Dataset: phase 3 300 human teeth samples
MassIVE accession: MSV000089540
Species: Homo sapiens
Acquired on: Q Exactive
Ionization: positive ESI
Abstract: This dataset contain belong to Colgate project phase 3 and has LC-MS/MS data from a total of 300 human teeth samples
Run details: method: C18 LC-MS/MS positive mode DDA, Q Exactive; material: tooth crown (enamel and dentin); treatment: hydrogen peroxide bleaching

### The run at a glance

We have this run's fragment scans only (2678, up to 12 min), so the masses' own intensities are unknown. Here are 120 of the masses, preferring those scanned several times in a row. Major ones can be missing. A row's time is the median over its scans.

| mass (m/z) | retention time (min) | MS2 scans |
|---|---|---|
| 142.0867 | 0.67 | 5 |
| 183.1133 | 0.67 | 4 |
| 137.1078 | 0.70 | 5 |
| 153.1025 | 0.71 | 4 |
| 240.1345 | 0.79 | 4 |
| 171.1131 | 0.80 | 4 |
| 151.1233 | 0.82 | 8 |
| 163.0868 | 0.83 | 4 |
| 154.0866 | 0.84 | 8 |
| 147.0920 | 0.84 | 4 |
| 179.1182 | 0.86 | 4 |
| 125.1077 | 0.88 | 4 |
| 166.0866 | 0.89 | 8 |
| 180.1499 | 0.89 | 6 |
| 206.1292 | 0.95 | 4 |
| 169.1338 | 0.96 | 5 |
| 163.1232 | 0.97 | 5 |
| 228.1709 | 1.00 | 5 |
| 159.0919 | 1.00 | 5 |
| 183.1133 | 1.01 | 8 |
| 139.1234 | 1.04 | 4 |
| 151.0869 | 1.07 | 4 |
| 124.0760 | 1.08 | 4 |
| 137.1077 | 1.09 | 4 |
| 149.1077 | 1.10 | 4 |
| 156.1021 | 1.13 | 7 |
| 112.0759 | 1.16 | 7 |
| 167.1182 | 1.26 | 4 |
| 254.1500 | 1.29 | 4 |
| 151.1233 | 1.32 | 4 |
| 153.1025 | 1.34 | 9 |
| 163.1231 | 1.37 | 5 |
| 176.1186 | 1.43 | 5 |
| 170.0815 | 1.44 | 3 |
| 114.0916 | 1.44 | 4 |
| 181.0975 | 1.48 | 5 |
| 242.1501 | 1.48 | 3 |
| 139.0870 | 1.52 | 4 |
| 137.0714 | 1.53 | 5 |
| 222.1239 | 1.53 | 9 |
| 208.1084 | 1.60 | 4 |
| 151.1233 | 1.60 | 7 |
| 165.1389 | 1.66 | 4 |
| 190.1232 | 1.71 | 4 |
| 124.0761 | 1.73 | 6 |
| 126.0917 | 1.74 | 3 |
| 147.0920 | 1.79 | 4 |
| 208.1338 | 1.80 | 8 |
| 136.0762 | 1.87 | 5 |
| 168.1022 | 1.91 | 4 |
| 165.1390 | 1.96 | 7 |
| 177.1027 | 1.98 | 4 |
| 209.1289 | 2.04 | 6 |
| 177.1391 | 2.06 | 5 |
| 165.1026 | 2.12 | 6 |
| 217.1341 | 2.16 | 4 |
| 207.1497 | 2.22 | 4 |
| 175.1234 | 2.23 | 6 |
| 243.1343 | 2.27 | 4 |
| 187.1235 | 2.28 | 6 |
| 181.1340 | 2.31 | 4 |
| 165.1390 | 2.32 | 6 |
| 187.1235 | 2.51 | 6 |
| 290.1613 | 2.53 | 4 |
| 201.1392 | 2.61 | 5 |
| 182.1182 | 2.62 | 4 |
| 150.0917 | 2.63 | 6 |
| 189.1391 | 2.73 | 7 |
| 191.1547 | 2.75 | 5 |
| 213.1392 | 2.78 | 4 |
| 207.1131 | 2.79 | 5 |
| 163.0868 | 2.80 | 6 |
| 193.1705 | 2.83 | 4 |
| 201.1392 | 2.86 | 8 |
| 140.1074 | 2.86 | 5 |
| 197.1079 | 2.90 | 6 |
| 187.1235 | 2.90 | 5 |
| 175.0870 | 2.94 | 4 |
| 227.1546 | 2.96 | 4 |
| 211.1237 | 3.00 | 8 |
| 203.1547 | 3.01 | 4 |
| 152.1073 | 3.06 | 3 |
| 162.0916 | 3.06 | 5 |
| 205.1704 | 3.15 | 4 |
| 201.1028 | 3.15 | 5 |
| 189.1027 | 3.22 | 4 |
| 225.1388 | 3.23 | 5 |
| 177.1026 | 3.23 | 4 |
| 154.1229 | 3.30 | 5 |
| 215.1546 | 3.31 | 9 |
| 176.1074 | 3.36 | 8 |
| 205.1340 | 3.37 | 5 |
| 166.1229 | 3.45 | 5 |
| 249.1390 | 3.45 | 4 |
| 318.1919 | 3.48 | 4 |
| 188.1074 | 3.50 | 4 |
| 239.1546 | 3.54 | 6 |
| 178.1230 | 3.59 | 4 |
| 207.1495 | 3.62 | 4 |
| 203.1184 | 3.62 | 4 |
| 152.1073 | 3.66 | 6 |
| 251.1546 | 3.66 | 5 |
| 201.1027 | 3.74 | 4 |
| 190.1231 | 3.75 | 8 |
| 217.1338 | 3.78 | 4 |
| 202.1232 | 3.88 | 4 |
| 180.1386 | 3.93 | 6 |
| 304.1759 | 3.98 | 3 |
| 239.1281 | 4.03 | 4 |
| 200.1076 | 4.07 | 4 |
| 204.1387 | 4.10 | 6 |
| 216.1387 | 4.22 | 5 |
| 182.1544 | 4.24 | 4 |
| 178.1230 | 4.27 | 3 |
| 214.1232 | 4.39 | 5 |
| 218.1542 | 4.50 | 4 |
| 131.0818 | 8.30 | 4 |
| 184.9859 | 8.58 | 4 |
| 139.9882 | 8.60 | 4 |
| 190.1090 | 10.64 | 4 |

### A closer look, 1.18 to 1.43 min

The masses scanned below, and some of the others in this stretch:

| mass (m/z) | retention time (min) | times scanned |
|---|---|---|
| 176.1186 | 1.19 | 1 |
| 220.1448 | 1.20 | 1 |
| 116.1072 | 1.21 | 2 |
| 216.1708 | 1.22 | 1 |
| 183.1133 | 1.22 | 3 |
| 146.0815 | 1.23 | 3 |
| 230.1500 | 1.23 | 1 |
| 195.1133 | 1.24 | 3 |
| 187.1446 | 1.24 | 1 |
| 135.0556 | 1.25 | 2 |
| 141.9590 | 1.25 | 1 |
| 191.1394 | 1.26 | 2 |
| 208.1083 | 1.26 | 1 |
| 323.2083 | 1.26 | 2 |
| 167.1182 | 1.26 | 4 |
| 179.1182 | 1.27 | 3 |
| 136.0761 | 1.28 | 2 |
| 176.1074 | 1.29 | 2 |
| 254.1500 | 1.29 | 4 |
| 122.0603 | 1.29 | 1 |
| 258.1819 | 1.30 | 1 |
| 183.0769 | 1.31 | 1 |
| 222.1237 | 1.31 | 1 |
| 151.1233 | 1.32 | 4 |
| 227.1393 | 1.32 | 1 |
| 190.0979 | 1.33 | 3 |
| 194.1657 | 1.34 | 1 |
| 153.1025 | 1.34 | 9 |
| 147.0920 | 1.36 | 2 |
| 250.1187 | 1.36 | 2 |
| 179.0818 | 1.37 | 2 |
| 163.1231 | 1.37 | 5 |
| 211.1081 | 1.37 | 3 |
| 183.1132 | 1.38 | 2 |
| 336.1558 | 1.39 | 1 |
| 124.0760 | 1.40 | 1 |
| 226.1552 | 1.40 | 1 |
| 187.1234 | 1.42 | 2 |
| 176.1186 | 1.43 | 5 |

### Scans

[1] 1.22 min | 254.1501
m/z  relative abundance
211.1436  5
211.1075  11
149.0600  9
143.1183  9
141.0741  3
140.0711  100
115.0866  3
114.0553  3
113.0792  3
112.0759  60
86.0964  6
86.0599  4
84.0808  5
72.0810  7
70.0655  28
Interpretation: Likely formula C12H19N3O3 ([M+H]+, ion C12H20N3O3+). This scan alone may not settle the call. (p = 0.79).
Peak assignments:
- m/z 211.1436 C11H19N2O2+ loss of HNCO
- m/z 211.1075 C10H15N2O3+ loss of C2H5N
- m/z 149.0600 C9H9O2+ loss of C3H11N3O
- m/z 143.1183 C7H15N2O+ loss of C5H5NO2
- m/z 140.0711 C7H10NO2+ loss of C5H10N2O
- m/z 112.0759 C6H10NO+ loss of C6H10N2O2
- m/z 86.0964 C5H12N+ loss of C7H8N2O3
- m/z 84.0808 C5H10N+ loss of C7H10N2O3
- m/z 72.0810 C4H10N+ loss of C8H10N2O3
- m/z 70.0655 C4H8N+ loss of C8H12N2O3

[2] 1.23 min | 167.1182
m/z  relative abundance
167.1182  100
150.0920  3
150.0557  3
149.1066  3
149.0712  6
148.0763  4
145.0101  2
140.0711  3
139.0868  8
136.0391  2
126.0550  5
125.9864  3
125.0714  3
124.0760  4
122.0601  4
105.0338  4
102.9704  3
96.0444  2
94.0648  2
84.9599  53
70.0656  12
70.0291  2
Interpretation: Ion formula probably C9H15N2O+.

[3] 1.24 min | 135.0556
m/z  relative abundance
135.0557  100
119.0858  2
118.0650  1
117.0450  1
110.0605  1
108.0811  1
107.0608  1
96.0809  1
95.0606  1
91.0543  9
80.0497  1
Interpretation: Composition C7H7N2O+; not identified further.

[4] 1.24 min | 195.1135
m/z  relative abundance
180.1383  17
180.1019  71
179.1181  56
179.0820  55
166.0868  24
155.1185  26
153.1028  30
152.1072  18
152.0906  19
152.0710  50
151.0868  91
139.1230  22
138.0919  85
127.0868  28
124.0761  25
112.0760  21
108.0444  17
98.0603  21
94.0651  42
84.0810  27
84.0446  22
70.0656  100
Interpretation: Likely formula C10H14N2O2 ([M+H]+, ion C10H15N2O2+). This scan alone may not settle the call. (p = 0.76).
Chance of each structure for C10H14N2O2 [M+H]+:
- Laccarin, CC(O)=C1C(O)=NC2C1=NCCC2C 0.08
- O=C1C2CCCN2C(=O)C2CCCN12 0.07
- something else 0.85
Peak assignments:
- m/z 179.0820 C9H11N2O2+ loss of CH4
- m/z 166.0868 C9H12NO2+ loss of CH3N
- m/z 153.1028 C8H13N2O+ loss of C2H2O
- m/z 152.1072 C9H14NO+ loss of HNCO
- m/z 152.0710 C8H10NO2+ loss of C2H5N
- m/z 151.0868 C8H11N2O+ loss of C2H4O
- m/z 139.1230 C8H15N2+ loss of C2O2
- m/z 138.0919 C8H12NO+ loss of C2H3NO
- m/z 127.0868 C6H11N2O+ loss of C4H4O
- m/z 124.0761 C7H10NO+ loss of C3H5NO
- m/z 112.0760 C6H10NO+ loss of C4H5NO
- m/z 108.0444 C6H6NO+ loss of C4H9NO
- m/z 98.0603 C5H8NO+ loss of C5H7NO
- m/z 94.0651 C6H8N+ loss of C4H7NO2
- m/z 84.0810 C5H10N+ loss of C5H5NO2
- m/z 84.0446 C4H6NO+ loss of C6H9NO
- m/z 70.0656 C4H8N+ loss of C6H7NO2

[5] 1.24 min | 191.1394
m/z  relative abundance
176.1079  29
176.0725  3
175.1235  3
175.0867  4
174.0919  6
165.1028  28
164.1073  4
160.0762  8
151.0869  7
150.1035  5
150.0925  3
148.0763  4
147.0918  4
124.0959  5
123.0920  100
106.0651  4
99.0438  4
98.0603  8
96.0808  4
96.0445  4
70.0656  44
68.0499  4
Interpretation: Ion formula probably C8H19N2O3+. This scan alone may not settle the call. (p = 0.70).
Peak assignments:
- m/z 123.0920 C7H11N2+
- m/z 99.0438 C5H7O2+
- m/z 98.0603 C5H8NO+
- m/z 96.0808 C6H10N+
- m/z 70.0656 C4H8N+ loss of C4H11NO3

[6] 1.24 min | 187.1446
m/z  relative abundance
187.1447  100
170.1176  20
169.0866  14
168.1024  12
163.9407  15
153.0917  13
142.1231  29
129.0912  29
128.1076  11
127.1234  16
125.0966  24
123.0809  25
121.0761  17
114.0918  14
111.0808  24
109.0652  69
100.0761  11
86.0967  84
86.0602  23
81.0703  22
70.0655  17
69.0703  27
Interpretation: Composition C9H19N2O2+; not identified further. (p = 0.96).
Peak assignments:
- m/z 187.1447 precursor
- m/z 170.1176 C9H16NO2+ loss of NH3
- m/z 142.1231 C8H16NO+ loss of CH3NO
- m/z 129.0912 C7H13O2+ loss of C2H6N2
- m/z 128.1076 C7H14NO+ loss of C2H5NO
- m/z 127.1234 C7H15N2+ loss of C2H4O2
- m/z 125.0966 C8H13O+ loss of CH6N2O
- m/z 123.0809 C8H11O+
- m/z 121.0761 C7H9N2+
- m/z 114.0918 C6H12NO+ loss of C3H7NO
- m/z 111.0808 C7H11O+ loss of C2H8N2O
- m/z 109.0652 C7H9O+
- m/z 100.0761 C5H10NO+ loss of C4H9NO
- m/z 86.0967 C5H12N+ loss of C4H7NO2
- m/z 86.0602 C4H8NO+ loss of C5H11NO
- m/z 81.0703 C6H9+ loss of C3H10N2O2
- m/z 70.0655 C4H8N+ loss of C5H11NO2
- m/z 69.0703 C5H9+ loss of C4H10N2O2

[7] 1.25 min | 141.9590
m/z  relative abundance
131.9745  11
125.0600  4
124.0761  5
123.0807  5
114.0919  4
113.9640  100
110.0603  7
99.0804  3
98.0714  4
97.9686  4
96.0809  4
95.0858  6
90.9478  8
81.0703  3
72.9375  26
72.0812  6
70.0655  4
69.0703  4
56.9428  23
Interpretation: Reads as iron adduct ion (FeC3H4NO2+). (p = 0.97)

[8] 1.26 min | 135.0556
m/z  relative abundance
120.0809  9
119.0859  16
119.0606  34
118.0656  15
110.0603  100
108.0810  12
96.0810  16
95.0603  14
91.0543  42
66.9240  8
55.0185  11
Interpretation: Composition C7H7N2O+; not identified further. This scan alone may not settle the call. Much of the strong signal is not assigned to this ion.

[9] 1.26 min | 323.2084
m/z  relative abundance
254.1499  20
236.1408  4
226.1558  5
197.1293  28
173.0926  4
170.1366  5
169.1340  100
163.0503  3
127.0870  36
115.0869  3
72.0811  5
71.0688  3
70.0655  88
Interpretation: Likely formula C16H26N4O3 ([M+H]+, ion C16H27N4O3+). (p = 0.85).
Peak assignments:
- m/z 254.1499 C12H20N3O3+ loss of C4H7N
- m/z 226.1558 C11H20N3O2+ loss of C5H7NO
- m/z 197.1293 C10H17N2O2+ loss of C6H10N2O
- m/z 169.1340 C9H17N2O+ loss of C7H10N2O2
- m/z 127.0870 C6H11N2O+ loss of C10H16N2O2
- m/z 72.0811 C4H10N+
- m/z 70.0655 C4H8N+

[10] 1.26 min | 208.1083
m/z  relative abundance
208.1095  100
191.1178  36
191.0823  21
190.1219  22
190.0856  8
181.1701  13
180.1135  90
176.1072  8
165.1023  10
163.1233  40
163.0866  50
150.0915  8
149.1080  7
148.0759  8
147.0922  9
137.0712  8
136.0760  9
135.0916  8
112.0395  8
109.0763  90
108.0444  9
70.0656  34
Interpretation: Composition C10H14N3O2+; not identified further. (p = 0.97).
Peak assignments:
- m/z 208.1095 precursor
- m/z 191.0823 C10H11N2O2+ loss of NH3
- m/z 180.1135 C9H14N3O+ loss of CO
- m/z 165.1023 C9H13N2O+ loss of HNCO
- m/z 163.0866 C9H11N2O+ loss of CH3NO
- m/z 150.0915 C9H12NO+ loss of CH2N2O
- m/z 149.1080 C9H13N2+ loss of CHNO2
- m/z 148.0759 C9H10NO+ loss of CH4N2O
- m/z 147.0922 C9H11N2+ loss of CH3NO2
- m/z 137.0712 C7H9N2O+ loss of C3H5NO
- m/z 136.0760 C8H10NO+ loss of C2H4N2O
- m/z 135.0916 C8H11N2+ loss of C2H3NO2
- m/z 112.0395 C5H6NO2+ loss of C5H8N2
- m/z 109.0763 C6H9N2+ loss of C4H5NO2
- m/z 108.0444 C6H6NO+ loss of C4H8N2O
- m/z 70.0656 C4H8N+ loss of C6H6N2O2

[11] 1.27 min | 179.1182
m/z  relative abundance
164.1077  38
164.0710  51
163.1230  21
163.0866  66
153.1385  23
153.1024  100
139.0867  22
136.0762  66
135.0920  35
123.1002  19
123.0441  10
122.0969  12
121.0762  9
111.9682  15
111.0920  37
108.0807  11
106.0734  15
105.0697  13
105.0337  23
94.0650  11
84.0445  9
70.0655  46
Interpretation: Ion formula probably C10H15N2O+. (p = 0.75).
Peak assignments:
- m/z 163.0866 C9H11N2O+ loss of CH4
- m/z 153.1024 C8H13N2O+ loss of C2H2
- m/z 139.0867 C7H11N2O+ loss of C3H4
- m/z 136.0762 C8H10NO+ loss of C2H5N
- m/z 135.0920 C8H11N2+ loss of C2H4O
- m/z 122.0969 C8H12N+ loss of C2H3NO
- m/z 121.0762 C7H9N2+ loss of C3H6O
- m/z 111.0920 C6H11N2+ loss of C4H4O
- m/z 108.0807 C7H10N+ loss of C3H5NO
- m/z 105.0697 C8H9+ loss of C2H6N2O
- m/z 105.0337 C7H5O+ loss of C3H10N2
- m/z 94.0650 C6H8N+ loss of C4H7NO
- m/z 84.0445 C4H6NO+ loss of C6H9N
- m/z 70.0655 C4H8N+ loss of C6H7NO

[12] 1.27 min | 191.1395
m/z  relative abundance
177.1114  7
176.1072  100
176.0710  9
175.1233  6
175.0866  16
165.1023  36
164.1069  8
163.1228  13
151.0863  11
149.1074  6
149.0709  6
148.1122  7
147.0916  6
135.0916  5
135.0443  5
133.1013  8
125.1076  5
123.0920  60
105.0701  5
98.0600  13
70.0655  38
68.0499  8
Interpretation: Ion formula probably C8H19N2O3+. This scan alone may not settle the call. Much of the strong signal is not assigned to this ion.

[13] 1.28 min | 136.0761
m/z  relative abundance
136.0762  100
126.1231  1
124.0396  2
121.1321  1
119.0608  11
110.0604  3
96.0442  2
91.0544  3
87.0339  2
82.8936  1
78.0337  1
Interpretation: Composition C8H10NO+; not identified further.

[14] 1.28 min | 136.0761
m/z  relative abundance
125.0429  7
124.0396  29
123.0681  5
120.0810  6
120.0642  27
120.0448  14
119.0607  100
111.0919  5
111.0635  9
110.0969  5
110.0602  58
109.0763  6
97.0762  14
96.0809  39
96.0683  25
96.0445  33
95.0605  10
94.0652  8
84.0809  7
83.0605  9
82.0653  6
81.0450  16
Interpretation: Ion formula probably C8H10NO+. Much of the strong signal is not assigned to this ion.

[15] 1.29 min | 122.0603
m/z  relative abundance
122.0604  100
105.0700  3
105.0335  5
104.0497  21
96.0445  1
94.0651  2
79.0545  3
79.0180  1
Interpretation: Composition C7H8NO+; not identified further. (p = 1.00).
Peak assignments:
- m/z 122.0604 precursor
- m/z 105.0335 C7H5O+ loss of NH3
- m/z 104.0497 C7H6N+ loss of H2O
- m/z 96.0445 C5H6NO+ loss of C2H2
- m/z 94.0651 C6H8N+ loss of CO
- m/z 79.0545 C6H7+ loss of HNCO
- m/z 79.0180 C5H3O+ loss of C2H5N

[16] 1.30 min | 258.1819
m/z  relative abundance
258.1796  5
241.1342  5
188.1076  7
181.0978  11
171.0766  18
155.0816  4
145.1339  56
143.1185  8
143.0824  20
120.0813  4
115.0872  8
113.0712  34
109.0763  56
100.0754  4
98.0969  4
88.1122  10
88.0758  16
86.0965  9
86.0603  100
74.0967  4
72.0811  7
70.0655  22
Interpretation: Likely formula C12H23N3O3 ([M+H]+, ion C12H24N3O3+). (p = 0.90). Class: Carboxylic acids and derivatives.
Chance of each structure for C12H23N3O3 [M+H]+:
- CC(C)CCNC(=O)CNC(=O)C1CC(O)CN1 (in silico) 0.14
- CCC(C)CNC(=O)CNC(=O)C1CC(O)CN1 (in silico) 0.04
- something else 0.82
Peak assignments:
- m/z 258.1796 precursor
- m/z 181.0978 C9H13N2O2+
- m/z 171.0766 C7H11N2O3+ loss of C5H13N
- m/z 145.1339 C7H17N2O+ loss of C5H7NO2
- m/z 143.1185 C7H15N2O+ loss of C5H9NO2
- m/z 143.0824 C6H11N2O2+ loss of C6H13NO
- m/z 115.0872 C5H11N2O+ loss of C7H13NO2
- m/z 113.0712 C5H9N2O+ loss of C7H15NO2
- m/z 109.0763 C6H9N2+ loss of C6H15NO3
- m/z 88.1122 C5H14N+ loss of C7H10N2O3
- m/z 88.0758 C4H10NO+ loss of C8H14N2O2
- m/z 86.0965 C5H12N+ loss of C7H12N2O3
- m/z 86.0603 C4H8NO+ loss of C8H16N2O2
- m/z 72.0811 C4H10N+ loss of C8H14N2O3
- m/z 70.0655 C4H8N+ loss of C8H16N2O3

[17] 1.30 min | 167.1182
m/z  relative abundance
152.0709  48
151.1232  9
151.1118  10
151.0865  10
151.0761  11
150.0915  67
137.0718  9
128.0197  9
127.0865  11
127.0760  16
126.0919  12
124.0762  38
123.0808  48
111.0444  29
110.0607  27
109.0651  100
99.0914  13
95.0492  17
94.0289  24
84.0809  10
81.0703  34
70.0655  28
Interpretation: Composition C9H15N2O+; not identified further. (p = 0.97).
Peak assignments:
- m/z 151.0865 C8H11N2O+ loss of CH4
- m/z 150.0915 C9H12NO+ loss of NH3
- m/z 137.0718 C7H9N2O+ loss of C2H6
- m/z 127.0865 C6H11N2O+ loss of C3H4
- m/z 126.0919 C7H12NO+ loss of C2H3N
- m/z 124.0762 C7H10NO+ loss of C2H5N
- m/z 123.0808 C8H11O+ loss of CH4N2
- m/z 110.0607 C6H8NO+ loss of C3H7N
- m/z 109.0651 C7H9O+ loss of C2H6N2
- m/z 99.0914 C5H11N2+ loss of C4H4O
- m/z 95.0492 C6H7O+ loss of C3H8N2
- m/z 94.0289 C5H4NO+ loss of C4H11N
- m/z 84.0809 C5H10N+ loss of C4H5NO
- m/z 81.0703 C6H9+ loss of C3H6N2O
- m/z 70.0655 C4H8N+ loss of C5H7NO

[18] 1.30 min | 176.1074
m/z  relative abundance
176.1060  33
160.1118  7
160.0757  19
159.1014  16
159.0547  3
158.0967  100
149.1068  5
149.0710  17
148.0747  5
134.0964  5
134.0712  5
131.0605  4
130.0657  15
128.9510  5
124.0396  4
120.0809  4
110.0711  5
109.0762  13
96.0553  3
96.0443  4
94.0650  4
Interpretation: Composition C11H14NO+; not identified further. (p = 1.00).
Peak assignments:
- m/z 176.1060 precursor
- m/z 160.0757 C10H10NO+ loss of CH4
- m/z 158.0967 C11H12N+ loss of H2O
- m/z 134.0964 C9H12N+ loss of C2H2O
- m/z 130.0657 C9H8N+ loss of C2H6O
- m/z 120.0809 C8H10N+ loss of C3H4O
- m/z 96.0443 C5H6NO+ loss of C6H8

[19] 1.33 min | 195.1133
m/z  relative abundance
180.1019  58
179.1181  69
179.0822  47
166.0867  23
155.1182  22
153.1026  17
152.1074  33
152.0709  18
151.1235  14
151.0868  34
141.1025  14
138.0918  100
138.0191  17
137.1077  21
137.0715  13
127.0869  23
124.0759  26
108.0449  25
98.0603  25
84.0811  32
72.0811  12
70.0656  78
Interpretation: Likely formula C10H14N2O2 ([M+H]+, ion C10H15N2O2+). This scan alone may not settle the call. (p = 0.77).
Chance of each structure for C10H14N2O2 [M+H]+:
- Laccarin, CC(O)=C1C(O)=NC2C1=NCCC2C 0.08
- O=C1C2CCCN2C(=O)C2CCCN12 0.07
- something else 0.85
Peak assignments:
- m/z 179.0822 C9H11N2O2+ loss of CH4
- m/z 166.0867 C9H12NO2+ loss of CH3N
- m/z 153.1026 C8H13N2O+ loss of C2H2O
- m/z 152.1074 C9H14NO+ loss of HNCO
- m/z 152.0709 C8H10NO2+ loss of C2H5N
- m/z 151.1235 C9H15N2+ loss of CO2
- m/z 151.0868 C8H11N2O+ loss of C2H4O
- m/z 141.1025 C7H13N2O+ loss of C3H2O
- m/z 138.0918 C8H12NO+ loss of C2H3NO
- m/z 137.1077 C8H13N2+ loss of C2H2O2
- m/z 137.0715 C7H9N2O+ loss of C3H6O
- m/z 127.0869 C6H11N2O+ loss of C4H4O
- m/z 124.0759 C7H10NO+ loss of C3H5NO
- m/z 108.0449 C6H6NO+ loss of C4H9NO
- m/z 98.0603 C5H8NO+ loss of C5H7NO
- m/z 84.0811 C5H10N+ loss of C5H5NO2
- m/z 72.0811 C4H10N+ loss of C6H5NO2
- m/z 70.0656 C4H8N+ loss of C6H7NO2

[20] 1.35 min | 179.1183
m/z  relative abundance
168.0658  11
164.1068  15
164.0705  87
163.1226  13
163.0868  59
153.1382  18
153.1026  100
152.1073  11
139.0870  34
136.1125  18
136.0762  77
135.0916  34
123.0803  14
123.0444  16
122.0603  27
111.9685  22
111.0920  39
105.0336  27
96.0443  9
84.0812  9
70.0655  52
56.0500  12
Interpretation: Ion formula probably C10H15N2O+. (p = 0.75).
Peak assignments:
- m/z 163.0868 C9H11N2O+ loss of CH4
- m/z 153.1026 C8H13N2O+ loss of C2H2
- m/z 152.1073 C9H14NO+ loss of HCN
- m/z 139.0870 C7H11N2O+ loss of C3H4
- m/z 136.1125 C9H14N+ loss of HNCO
- m/z 136.0762 C8H10NO+ loss of C2H5N
- m/z 135.0916 C8H11N2+ loss of C2H4O
- m/z 123.0803 C8H11O+ loss of C2H4N2
- m/z 122.0603 C7H8NO+ loss of C3H7N
- m/z 111.0920 C6H11N2+ loss of C4H4O
- m/z 105.0336 C7H5O+ loss of C3H10N2
- m/z 96.0443 C5H6NO+ loss of C5H9N
- m/z 84.0812 C5H10N+ loss of C5H5NO
- m/z 70.0655 C4H8N+ loss of C6H7NO
- m/z 56.0500 C3H6N+ loss of C7H9NO

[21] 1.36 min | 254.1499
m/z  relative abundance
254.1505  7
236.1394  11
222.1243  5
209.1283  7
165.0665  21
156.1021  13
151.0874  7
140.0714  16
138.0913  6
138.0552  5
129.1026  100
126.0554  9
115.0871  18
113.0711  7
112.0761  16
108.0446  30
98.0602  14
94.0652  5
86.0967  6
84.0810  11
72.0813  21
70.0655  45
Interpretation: Ion formula probably C12H20N3O3+. This scan alone may not settle the call. (p = 0.72).
Peak assignments:
- m/z 254.1505 precursor
- m/z 236.1394 C12H18N3O2+ loss of H2O
- m/z 222.1243 C11H16N3O2+ loss of CH4O
- m/z 209.1283 C11H17N2O2+ loss of CH3NO
- m/z 165.0665 C8H9N2O2+ loss of C4H11NO
- m/z 156.1021 C8H14NO2+ loss of C4H6N2O
- m/z 151.0874 C8H11N2O+ loss of C4H9NO2
- m/z 140.0714 C7H10NO2+ loss of C5H10N2O
- m/z 138.0913 C8H12NO+ loss of C4H8N2O2
- m/z 138.0552 C7H8NO2+ loss of C5H12N2O
- m/z 129.1026 C6H13N2O+ loss of C6H7NO2
- m/z 126.0554 C6H8NO2+ loss of C6H12N2O
- m/z 115.0871 C5H11N2O+ loss of C7H9NO2
- m/z 113.0711 C5H9N2O+ loss of C7H11NO2
- m/z 112.0761 C6H10NO+ loss of C6H10N2O2
- m/z 108.0446 C6H6NO+ loss of C6H14N2O2
- m/z 98.0602 C5H8NO+ loss of C7H12N2O2
- m/z 94.0652 C6H8N+ loss of C6H12N2O3
- m/z 86.0967 C5H12N+ loss of C7H8N2O3
- m/z 84.0810 C5H10N+ loss of C7H10N2O3
- m/z 72.0813 C4H10N+ loss of C8H10N2O3
- m/z 70.0655 C4H8N+ loss of C8H12N2O3

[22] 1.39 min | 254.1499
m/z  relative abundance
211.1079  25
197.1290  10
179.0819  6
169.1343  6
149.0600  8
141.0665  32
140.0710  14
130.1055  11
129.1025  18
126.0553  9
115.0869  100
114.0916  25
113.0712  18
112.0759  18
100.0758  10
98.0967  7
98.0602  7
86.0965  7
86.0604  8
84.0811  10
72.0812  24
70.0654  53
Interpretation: Ion formula probably C12H20N3O3+. (p = 0.75).
Peak assignments:
- m/z 211.1079 C10H15N2O3+ loss of C2H5N
- m/z 197.1290 C10H17N2O2+ loss of C2H3NO
- m/z 179.0819 C9H11N2O2+ loss of C3H9NO
- m/z 169.1343 C9H17N2O+ loss of C3H3NO2
- m/z 149.0600 C9H9O2+ loss of C3H11N3O
- m/z 141.0665 C6H9N2O2+ loss of C6H11NO
- m/z 140.0710 C7H10NO2+ loss of C5H10N2O
- m/z 129.1025 C6H13N2O+ loss of C6H7NO2
- m/z 126.0553 C6H8NO2+ loss of C6H12N2O
- m/z 115.0869 C5H11N2O+ loss of C7H9NO2
- m/z 114.0916 C6H12NO+ loss of C6H8N2O2
- m/z 113.0712 C5H9N2O+ loss of C7H11NO2
- m/z 112.0759 C6H10NO+ loss of C6H10N2O2
- m/z 100.0758 C5H10NO+ loss of C7H10N2O2
- m/z 98.0967 C6H12N+ loss of C6H8N2O3
- m/z 98.0602 C5H8NO+ loss of C7H12N2O2
- m/z 86.0965 C5H12N+ loss of C7H8N2O3
- m/z 86.0604 C4H8NO+ loss of C8H12N2O2
- m/z 84.0811 C5H10N+ loss of C7H10N2O3
- m/z 72.0812 C4H10N+ loss of C8H10N2O3
- m/z 70.0654 C4H8N+ loss of C8H12N2O3

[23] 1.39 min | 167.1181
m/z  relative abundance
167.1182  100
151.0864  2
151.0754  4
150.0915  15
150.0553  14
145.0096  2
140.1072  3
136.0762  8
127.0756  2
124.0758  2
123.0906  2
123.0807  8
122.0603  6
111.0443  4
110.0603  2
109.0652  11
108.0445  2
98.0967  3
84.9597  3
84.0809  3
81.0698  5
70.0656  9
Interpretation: Composition C9H15N2O+; not identified further. (p = 0.95).
Peak assignments:
- m/z 167.1182 precursor
- m/z 151.0864 C8H11N2O+ loss of CH4
- m/z 150.0915 C9H12NO+ loss of NH3
- m/z 140.1072 C8H14NO+ loss of HCN
- m/z 136.0762 C8H10NO+ loss of CH5N
- m/z 124.0758 C7H10NO+ loss of C2H5N
- m/z 123.0807 C8H11O+ loss of CH4N2
- m/z 122.0603 C7H8NO+ loss of C2H7N
- m/z 110.0603 C6H8NO+ loss of C3H7N
- m/z 109.0652 C7H9O+ loss of C2H6N2
- m/z 108.0445 C6H6NO+ loss of C3H9N
- m/z 98.0967 C6H12N+ loss of C3H3NO
- m/z 84.0809 C5H10N+ loss of C4H5NO
- m/z 81.0698 C6H9+ loss of C3H6N2O
- m/z 70.0656 C4H8N+ loss of C5H7NO

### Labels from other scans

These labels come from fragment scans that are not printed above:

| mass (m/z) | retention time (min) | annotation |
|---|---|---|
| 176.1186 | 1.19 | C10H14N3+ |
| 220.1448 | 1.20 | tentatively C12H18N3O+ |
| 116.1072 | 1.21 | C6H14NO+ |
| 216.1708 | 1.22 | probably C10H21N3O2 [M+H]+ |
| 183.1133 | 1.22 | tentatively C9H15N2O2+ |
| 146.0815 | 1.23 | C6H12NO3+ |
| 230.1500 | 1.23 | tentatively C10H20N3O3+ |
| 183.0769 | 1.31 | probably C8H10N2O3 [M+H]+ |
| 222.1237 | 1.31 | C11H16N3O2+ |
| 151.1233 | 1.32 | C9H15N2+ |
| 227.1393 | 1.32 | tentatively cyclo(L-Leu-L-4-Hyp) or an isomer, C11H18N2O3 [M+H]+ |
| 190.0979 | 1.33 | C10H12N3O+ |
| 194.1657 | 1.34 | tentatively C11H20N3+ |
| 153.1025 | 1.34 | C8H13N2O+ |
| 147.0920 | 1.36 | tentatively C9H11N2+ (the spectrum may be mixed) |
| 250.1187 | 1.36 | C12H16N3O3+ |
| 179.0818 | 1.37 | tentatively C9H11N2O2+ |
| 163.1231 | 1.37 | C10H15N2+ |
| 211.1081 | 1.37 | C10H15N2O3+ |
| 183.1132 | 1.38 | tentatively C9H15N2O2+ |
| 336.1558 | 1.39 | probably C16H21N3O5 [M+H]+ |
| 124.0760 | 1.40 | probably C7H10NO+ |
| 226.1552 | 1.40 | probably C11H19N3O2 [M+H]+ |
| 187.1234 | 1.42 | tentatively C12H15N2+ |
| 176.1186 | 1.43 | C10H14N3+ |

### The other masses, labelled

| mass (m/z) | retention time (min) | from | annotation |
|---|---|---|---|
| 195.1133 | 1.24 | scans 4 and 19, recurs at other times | probably C10H14N2O2 [M+H]+ (perhaps background, or a peak's tail) |
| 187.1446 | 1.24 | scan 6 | C9H19N2O2+ |
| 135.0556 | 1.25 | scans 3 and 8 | probably C7H7N2O+ |
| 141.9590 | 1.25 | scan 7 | probably an iron adduct ion |
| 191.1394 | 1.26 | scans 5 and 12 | tentatively C8H19N2O3+ |
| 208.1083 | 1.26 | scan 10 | C10H14N3O2+ |
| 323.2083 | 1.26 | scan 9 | probably C16H26N4O3 [M+H]+ |
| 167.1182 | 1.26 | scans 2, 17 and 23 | tentatively C9H15N2O+ |
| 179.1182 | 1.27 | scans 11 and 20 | tentatively C10H15N2O+ |
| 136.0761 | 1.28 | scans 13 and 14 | probably C8H10NO+ |
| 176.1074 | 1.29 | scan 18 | C11H14NO+ |
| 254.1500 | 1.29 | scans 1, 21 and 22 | probably C12H19N3O3 [M+H]+ |
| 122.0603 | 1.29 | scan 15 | C7H8NO+ |
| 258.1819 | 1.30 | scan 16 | probably C12H23N3O3 [M+H]+ |